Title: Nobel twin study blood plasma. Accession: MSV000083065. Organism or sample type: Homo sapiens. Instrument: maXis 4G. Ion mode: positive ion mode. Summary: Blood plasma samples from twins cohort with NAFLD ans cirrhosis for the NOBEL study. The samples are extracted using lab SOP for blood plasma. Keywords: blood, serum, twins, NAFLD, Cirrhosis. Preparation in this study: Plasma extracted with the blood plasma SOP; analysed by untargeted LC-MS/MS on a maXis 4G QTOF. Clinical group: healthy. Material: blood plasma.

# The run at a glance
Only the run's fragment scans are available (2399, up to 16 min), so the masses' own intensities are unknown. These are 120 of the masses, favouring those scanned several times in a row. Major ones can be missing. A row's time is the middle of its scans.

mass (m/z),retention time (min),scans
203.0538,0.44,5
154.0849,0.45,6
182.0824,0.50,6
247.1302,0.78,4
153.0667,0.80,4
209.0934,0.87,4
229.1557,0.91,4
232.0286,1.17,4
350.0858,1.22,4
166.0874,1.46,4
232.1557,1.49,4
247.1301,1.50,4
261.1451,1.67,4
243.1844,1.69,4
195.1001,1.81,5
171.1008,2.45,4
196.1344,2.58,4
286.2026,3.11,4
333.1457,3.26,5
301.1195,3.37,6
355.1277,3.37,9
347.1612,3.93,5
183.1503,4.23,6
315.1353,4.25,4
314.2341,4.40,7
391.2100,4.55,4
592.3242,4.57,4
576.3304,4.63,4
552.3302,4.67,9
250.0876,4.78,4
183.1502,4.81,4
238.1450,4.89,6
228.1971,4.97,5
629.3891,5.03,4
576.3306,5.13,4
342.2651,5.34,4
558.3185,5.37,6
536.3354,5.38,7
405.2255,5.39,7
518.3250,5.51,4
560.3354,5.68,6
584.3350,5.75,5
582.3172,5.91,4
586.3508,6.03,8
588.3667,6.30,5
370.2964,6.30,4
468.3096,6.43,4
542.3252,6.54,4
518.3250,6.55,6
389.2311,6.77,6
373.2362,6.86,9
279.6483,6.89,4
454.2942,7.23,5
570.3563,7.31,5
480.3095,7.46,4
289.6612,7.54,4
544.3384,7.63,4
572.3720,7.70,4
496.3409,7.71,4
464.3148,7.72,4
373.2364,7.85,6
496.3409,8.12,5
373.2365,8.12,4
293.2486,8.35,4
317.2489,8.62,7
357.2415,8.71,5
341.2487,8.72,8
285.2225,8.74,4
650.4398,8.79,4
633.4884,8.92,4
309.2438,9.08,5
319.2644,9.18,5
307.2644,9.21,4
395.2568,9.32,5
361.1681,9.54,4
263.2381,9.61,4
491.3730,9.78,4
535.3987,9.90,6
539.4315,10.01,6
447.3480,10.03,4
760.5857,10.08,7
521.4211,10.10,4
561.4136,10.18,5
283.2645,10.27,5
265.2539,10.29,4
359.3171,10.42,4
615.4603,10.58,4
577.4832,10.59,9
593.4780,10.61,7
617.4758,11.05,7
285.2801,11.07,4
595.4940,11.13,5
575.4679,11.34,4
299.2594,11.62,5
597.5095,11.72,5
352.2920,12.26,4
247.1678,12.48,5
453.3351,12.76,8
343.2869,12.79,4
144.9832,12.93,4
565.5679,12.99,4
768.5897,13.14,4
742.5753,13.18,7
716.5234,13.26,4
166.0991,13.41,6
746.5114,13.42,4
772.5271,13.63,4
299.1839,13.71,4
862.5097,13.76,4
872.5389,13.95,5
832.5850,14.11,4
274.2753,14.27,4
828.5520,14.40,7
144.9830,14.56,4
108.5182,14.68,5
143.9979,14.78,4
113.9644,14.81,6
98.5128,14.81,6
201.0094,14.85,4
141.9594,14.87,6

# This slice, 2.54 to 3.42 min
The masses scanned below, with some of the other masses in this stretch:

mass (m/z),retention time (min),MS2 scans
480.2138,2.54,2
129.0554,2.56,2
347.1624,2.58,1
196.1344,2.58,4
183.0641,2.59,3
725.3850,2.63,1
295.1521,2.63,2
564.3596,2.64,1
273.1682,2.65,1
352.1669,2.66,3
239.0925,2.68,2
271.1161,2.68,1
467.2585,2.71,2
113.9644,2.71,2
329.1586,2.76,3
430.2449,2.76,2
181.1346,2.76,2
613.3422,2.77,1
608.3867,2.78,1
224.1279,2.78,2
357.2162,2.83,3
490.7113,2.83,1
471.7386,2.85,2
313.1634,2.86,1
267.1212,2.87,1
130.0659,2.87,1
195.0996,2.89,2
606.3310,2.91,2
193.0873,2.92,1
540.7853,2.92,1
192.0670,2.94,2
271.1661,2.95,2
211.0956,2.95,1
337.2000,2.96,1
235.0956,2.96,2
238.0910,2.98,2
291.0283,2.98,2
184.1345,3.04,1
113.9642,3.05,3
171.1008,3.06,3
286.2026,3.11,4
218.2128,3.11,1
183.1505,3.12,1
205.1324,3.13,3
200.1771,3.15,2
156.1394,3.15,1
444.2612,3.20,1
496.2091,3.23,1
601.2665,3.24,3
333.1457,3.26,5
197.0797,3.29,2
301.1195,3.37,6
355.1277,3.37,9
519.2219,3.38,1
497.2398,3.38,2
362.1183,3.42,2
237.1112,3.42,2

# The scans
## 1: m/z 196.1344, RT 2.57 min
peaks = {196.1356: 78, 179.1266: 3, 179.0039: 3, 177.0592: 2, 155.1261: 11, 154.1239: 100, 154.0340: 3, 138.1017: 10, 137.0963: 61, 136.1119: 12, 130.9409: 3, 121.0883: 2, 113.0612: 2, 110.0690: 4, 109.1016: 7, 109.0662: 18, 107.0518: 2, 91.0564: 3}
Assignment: The ion is C11H18NO2+.
Peak formulas, by exact mass:
- 109.0662 C7H9O+ (loss of C4H9NO)
- 109.1016 C8H13+ (loss of C3H5NO2)
- 136.1119 C9H14N+ (loss of C2H4O2)
- 137.0963 C9H13O+ (loss of C2H5NO)
- 154.1239 C9H16NO+ (loss of C2H2O)
- 196.1356 C11H18NO2+ precursor

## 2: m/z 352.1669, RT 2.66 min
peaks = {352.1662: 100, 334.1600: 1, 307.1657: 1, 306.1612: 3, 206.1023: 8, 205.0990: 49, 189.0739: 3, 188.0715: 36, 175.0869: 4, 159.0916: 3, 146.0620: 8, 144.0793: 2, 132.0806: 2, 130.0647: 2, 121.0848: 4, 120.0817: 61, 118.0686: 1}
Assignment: Level 2: H-phe-trp-oh | C20H21N3O3 | [M+H]+ | NC(Cc1ccccc1)C(=O)NC(Cc1c[nH]c2ccccc12)C(=O)O. Compound class: Carboxylic acids and derivatives.
Peak formulas, by exact mass:
- 120.0817 C8H10N+ phenylalanine immonium
- 130.0647 C9H8N+ indolylmethyl (quinolinium)
- 146.0620 C9H8NO+
- 159.0916 C10H11N2+ tryptophan immonium
- 175.0869 C10H11N2O+
- 188.0715 C11H10NO2+ (*C(Cc1c[nH]c2ccccc12)C(=O)O)
- 205.0990 C11H13N2O2+ (*NC(Cc1c[nH]c2ccccc12)C(=O)O)
- 306.1612 C19H20N3O+ (loss of CH2O2)
- 352.1662 C20H22N3O3+ precursor

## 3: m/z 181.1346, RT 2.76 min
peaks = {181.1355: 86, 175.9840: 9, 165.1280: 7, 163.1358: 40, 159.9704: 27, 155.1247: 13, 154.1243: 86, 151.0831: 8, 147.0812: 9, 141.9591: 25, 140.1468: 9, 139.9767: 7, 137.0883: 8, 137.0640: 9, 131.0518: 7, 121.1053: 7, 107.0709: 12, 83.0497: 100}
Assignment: Ion C10H17N2O+, likely [M+H]+ of C10H16N2O; structure open.
Peak formulas, by exact mass:
- 83.0497 C5H7O+ (loss of C5H10N2)
- 154.1243 C9H16NO+ (loss of HCN)
- 181.1355 C10H17N2O+ precursor

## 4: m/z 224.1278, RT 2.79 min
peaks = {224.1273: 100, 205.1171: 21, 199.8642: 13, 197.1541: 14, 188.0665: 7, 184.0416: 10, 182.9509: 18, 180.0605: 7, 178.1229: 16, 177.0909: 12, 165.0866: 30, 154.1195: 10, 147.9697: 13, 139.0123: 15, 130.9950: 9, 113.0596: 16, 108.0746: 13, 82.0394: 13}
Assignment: Best ion formula, uncertain: C10H19NNaO3+. Another ion of the same compound would help confirm this.

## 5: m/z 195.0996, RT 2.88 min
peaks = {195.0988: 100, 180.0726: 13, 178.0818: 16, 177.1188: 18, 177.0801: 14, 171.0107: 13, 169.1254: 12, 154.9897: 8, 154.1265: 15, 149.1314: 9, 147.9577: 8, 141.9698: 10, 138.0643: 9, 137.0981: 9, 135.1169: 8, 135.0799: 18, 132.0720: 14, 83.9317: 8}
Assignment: Best ion formula, uncertain: C6H15N2O5+. May be an in-source fragment.

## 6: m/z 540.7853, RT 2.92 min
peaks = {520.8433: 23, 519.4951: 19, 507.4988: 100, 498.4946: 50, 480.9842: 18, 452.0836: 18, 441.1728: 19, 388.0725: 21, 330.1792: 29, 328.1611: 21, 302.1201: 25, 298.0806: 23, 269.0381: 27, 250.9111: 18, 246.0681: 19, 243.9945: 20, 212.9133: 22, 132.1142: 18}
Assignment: By mass alone: 132.1142 C5H14N3O+.

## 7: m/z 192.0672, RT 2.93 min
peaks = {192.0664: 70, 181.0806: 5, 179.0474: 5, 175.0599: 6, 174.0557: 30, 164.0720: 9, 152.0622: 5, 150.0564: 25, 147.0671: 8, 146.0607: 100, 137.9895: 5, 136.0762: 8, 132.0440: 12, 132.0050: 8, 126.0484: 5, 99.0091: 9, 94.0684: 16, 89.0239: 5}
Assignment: Ion C10H10NO3+, likely [M+H]+ of C10H9NO3; structure open.
Peak formulas, by exact mass:
- 89.0239 C3H5O3+
- 99.0091 C4H3O3+ (loss of C6H7N)
- 132.0440 C8H6NO+ (loss of C2H4O2)
- 136.0762 C8H10NO+ (loss of C2O2)
- 146.0607 C9H8NO+ (loss of CH2O2)
- 150.0564 C8H8NO2+ (loss of C2H2O)
- 164.0720 C9H10NO2+ (loss of CO)
- 174.0557 C10H8NO2+ (loss of H2O)
- 192.0664 C10H10NO3+ precursor

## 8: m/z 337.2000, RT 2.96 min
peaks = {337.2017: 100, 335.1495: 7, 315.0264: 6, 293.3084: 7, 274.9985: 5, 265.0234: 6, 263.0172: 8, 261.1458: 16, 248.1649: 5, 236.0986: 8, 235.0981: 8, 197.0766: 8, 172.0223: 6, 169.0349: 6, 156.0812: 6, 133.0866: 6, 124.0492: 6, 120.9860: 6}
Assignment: By mass alone: 156.0812 C11H10N+.

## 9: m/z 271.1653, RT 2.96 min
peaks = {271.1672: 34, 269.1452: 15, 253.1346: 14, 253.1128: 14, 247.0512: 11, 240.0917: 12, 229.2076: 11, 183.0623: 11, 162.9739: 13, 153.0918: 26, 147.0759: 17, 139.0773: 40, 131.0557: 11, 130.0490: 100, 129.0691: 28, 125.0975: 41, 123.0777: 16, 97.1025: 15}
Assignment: The ion is C13H23N2O4+. This scan alone may not settle the call.

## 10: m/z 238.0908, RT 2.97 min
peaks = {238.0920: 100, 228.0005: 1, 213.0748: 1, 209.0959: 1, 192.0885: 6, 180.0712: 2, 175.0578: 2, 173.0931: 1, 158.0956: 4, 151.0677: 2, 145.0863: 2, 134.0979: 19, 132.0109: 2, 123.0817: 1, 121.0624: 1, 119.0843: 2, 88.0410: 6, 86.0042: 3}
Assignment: The ion is C12H16NO2S+. This scan alone may not settle the call.

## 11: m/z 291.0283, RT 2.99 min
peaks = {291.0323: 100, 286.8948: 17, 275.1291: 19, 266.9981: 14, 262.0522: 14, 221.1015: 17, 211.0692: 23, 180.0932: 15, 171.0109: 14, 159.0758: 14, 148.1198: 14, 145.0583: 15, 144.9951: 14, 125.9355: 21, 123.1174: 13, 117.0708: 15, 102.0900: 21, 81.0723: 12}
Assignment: Unknown.

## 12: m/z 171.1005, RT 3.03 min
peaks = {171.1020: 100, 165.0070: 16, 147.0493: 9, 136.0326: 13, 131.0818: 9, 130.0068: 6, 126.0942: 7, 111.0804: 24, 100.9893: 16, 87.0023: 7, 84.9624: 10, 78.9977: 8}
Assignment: Mass differences fit C2H4O2 to 111.0804. By mass alone: 131.0818 C5H11N2O2+.

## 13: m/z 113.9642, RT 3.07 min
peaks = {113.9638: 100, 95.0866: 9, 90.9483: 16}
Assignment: Reads as iron adduct ion (FeC2H4NO+). This scan alone may not settle the call.

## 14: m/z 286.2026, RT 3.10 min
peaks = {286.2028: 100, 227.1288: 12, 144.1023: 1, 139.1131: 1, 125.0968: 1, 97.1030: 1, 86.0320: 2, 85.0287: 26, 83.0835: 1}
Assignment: The ion is C15H28NO4+. Likely class: Fatty Acyls.
Peak formulas, by exact mass:
- 85.0287 C4H5O2+
- 139.1131 C9H15O+
- 227.1288 C12H19O4+ (loss of C3H9N)
- 286.2028 C15H28NO4+ precursor

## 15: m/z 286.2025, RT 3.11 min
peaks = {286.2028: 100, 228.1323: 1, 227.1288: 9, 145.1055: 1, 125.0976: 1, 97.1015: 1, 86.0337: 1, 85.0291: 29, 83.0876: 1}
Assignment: The ion is C15H28NO4+. Likely class: Fatty Acyls.
Peak formulas, by exact mass:
- 85.0291 C4H5O2+
- 97.1015 C7H13+
- 227.1288 C12H19O4+ (loss of C3H9N)
- 286.2028 C15H28NO4+ precursor

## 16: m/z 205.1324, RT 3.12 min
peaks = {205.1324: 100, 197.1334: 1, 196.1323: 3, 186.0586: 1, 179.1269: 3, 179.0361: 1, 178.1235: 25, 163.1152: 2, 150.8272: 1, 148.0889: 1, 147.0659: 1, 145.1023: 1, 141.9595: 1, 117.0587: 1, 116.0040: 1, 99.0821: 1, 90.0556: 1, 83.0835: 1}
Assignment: The ion is C10H18N2NaO+. This scan alone may not settle the call.

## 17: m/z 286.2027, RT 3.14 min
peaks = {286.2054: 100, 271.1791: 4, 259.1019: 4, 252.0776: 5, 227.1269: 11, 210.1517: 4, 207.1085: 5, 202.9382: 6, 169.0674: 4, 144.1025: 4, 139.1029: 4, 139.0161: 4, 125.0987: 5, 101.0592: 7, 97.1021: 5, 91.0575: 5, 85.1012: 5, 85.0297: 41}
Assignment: Level 3: CAR 8:1 | C15H27NO4 | [M+H]+.
Peak formulas, by exact mass:
- 85.0297 C4H5O2+
- 85.1012 C6H13+
- 97.1021 C7H13+
- 101.0592 C5H9O2+
- 144.1025 C7H14NO2+
- 286.2054 C15H28NO4+ precursor

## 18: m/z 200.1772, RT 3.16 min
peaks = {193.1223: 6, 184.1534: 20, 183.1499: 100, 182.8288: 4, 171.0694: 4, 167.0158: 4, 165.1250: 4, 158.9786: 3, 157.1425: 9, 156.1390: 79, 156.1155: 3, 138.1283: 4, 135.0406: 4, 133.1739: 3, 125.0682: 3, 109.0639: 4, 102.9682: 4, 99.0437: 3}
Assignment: Ion C10H22N3O+, likely [M+H]+ of C10H21N3O; structure open. This scan alone may not settle the call.
Peak formulas, by exact mass:
- 156.1390 C9H18NO+ (loss of CH4N2)
- 183.1499 C10H19N2O+ (loss of NH3)

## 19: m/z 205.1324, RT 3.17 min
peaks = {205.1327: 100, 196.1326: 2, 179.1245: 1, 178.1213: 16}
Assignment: The ion is C10H18N2NaO+.
Peak formulas, by exact mass:
- 178.1213 C9H17NNaO+ (loss of HCN)
- 205.1327 C10H18N2NaO+ precursor

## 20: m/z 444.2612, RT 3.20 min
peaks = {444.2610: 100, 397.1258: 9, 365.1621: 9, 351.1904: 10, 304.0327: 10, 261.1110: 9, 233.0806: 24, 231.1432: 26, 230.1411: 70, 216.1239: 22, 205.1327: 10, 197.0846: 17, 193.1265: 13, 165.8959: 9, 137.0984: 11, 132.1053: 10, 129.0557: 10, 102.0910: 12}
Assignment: No confident match or formula.

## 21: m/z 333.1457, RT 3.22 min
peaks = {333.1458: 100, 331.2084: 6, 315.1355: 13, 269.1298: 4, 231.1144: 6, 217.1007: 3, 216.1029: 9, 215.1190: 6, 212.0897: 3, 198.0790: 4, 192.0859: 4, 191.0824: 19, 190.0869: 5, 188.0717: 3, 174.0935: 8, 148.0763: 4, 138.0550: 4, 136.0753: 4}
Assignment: Ion C17H21N2O5+, likely [M+H]+ of C17H20N2O5; structure open.
Peak formulas, by exact mass:
- 136.0753 C8H10NO+
- 138.0550 C7H8NO2+
- 148.0763 C9H10NO+
- 174.0935 C11H12NO+
- 188.0717 C11H10NO2+
- 190.0869 C11H12NO2+
- 191.0824 C10H11N2O2+
- 198.0790 C12H10N2O+•
- 215.1190 C13H15N2O+
- 216.1029 C13H14NO2+
- 231.1144 C13H15N2O2+
- 269.1298 C16H17N2O2+ (loss of CH2O2 + H2O)
- 315.1355 C17H19N2O4+ (loss of H2O)
- 333.1458 C17H21N2O5+ precursor

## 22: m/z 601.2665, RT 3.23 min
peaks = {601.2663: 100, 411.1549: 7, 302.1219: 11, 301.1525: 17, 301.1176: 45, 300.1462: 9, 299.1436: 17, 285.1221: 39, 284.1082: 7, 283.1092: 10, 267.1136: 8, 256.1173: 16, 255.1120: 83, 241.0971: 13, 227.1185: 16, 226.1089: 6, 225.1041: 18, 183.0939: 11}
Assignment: Ion C33H37N4O7+, likely [M+H]+ of C33H36N4O7; structure open. Likely class: Tetrapyrroles and derivatives.
Peak formulas, by exact mass:
- 183.0939 C12H11N2+
- 225.1041 C14H13N2O+
- 227.1185 C14H15N2O+
- 241.0971 C14H13N2O2+
- 267.1136 C16H15N2O2+
- 283.1092 C16H15N2O3+
- 284.1082 C20H14NO+
- 299.1436 C22H19O+
- 300.1462 C14H22NO6+
- 301.1525 C12H21N4O5+
- 411.1549 C22H23N2O6+
- 601.2663 C33H37N4O7+ precursor

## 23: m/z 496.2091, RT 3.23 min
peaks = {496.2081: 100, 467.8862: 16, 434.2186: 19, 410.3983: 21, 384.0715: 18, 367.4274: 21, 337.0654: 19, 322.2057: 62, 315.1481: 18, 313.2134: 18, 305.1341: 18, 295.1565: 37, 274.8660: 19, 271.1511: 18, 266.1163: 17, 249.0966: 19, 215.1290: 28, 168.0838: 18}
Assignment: Not annotated.

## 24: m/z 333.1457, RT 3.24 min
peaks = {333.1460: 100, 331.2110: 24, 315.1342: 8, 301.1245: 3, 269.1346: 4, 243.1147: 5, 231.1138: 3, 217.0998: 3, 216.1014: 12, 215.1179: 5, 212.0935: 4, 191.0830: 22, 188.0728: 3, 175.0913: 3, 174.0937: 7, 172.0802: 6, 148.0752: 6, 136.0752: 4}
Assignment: Ion C17H21N2O5+, likely [M+H]+ of C17H20N2O5; structure open. This scan alone may not settle the call.
Peak formulas, by exact mass:
- 188.0728 C11H10NO2+
- 191.0830 C10H11N2O2+
- 212.0935 C10H14NO4+
- 215.1179 C13H15N2O+
- 217.0998 C12H13N2O2+
- 231.1138 C13H15N2O2+
- 243.1147 C14H15N2O2+ (loss of C3H6O3)
- 315.1342 C17H19N2O4+ (loss of H2O)
- 333.1460 C17H21N2O5+ precursor

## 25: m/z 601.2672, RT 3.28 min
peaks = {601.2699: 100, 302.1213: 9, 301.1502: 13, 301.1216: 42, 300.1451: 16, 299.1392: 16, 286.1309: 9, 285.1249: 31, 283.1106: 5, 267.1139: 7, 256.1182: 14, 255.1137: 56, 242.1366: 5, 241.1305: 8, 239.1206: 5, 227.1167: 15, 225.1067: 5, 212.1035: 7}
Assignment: Ion C33H37N4O7+, likely [M+H]+ of C33H36N4O7; structure open. Likely class: Tetrapyrroles and derivatives.
Peak formulas, by exact mass:
- 212.1035 C9H14N3O3+
- 239.1206 C15H15N2O+
- 242.1366 C7H20N3O6+
- 255.1137 C15H15N2O2+
- 267.1139 C16H15N2O2+
- 283.1106 C16H15N2O3+
- 285.1249 C16H17N2O3+
- 299.1392 C17H19N2O3+
- 300.1451 C14H22NO6+
- 301.1216 C16H17N2O4+
- 301.1502 C12H21N4O5+
- 302.1213 C20H16NO2+
- 601.2699 C33H37N4O7+ precursor

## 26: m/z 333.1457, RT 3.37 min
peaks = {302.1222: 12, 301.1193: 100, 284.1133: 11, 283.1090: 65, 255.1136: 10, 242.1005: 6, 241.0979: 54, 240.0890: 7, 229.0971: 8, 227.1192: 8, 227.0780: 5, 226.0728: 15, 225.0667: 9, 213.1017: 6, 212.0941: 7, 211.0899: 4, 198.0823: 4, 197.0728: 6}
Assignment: Ion C17H21N2O5+, likely [M+H]+ of C17H20N2O5; structure open.
Peak formulas, by exact mass:
- 197.0728 C12H9N2O+
- 212.0941 C10H14NO4+
- 226.0728 C10H12NO5+
- 227.1192 C14H15N2O+
- 229.0971 C13H13N2O2+
- 240.0890 C11H14NO5+ (loss of C6H7N)
- 241.0979 C14H13N2O2+ (loss of C3H8O3)
- 255.1136 C15H15N2O2+ (loss of C2H6O3)
- 283.1090 C16H15N2O3+
- 301.1193 C16H17N2O4+ (loss of CH4O)

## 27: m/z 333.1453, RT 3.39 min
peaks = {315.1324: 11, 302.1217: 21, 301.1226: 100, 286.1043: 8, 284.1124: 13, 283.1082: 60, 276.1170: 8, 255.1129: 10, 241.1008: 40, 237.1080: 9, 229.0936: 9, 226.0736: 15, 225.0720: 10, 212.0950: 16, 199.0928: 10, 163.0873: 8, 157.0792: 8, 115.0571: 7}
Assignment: The ion is C17H21N2O5+. This scan alone may not settle the call. Some main peaks are unassigned, so the spectrum may be mixed.

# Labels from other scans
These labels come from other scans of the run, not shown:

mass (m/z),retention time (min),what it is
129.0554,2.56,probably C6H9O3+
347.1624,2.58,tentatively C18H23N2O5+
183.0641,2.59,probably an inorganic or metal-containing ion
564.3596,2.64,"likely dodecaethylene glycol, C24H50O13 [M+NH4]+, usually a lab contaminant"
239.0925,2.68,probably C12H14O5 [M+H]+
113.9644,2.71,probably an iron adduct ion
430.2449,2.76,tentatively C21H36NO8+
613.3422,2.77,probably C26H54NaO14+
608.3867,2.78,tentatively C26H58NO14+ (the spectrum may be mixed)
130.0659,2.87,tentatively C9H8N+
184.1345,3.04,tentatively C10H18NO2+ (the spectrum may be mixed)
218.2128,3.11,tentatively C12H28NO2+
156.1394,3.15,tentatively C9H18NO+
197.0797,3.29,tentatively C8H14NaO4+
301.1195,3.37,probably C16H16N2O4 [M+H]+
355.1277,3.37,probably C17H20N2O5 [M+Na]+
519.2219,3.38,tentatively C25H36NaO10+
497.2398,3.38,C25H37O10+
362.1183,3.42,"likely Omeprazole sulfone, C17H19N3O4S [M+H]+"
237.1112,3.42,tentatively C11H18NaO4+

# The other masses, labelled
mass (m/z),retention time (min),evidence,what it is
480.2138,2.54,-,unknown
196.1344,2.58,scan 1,C11H18NO2+
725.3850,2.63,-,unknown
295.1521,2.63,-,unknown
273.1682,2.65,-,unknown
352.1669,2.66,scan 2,"putatively H-phe-trp-oh, C20H21N3O3 [M+H]+"
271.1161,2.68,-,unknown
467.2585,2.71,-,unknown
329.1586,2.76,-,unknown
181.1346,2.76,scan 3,probably C10H16N2O [M+H]+
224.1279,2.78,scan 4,tentatively C10H19NNaO3+
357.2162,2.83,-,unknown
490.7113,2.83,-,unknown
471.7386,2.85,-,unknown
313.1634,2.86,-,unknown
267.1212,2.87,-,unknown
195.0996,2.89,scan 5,tentatively C6H15N2O5+
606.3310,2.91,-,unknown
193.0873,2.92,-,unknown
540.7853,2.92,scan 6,unknown
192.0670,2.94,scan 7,probably C10H9NO3 [M+H]+
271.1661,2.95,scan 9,probably C13H23N2O4+
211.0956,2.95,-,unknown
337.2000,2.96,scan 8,unknown
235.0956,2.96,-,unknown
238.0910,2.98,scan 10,probably C12H16NO2S+
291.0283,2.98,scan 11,unknown
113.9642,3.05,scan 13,probably an iron adduct ion
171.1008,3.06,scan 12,unknown
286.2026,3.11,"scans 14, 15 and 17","CAR 8:1, C15H27NO4 [M+H]+"
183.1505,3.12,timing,probably [M+H-NH3]+ of the molecule that gives 200.1771 (C10H21N3O)
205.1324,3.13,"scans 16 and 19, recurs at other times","probably C10H18N2NaO+ (perhaps background, or a peak's tail)"
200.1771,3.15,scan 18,probably C10H21N3O [M+H]+
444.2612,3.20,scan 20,unknown
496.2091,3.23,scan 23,unknown
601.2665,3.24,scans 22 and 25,probably C33H36N4O7 [M+H]+
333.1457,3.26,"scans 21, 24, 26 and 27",probably C17H20N2O5 [M+H]+

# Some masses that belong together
- At 3.15 min, 2 masses probably come from one molecule, C10H21N3O: 200.1771 [M+H]+ and 183.1505 [M+H-NH3]+.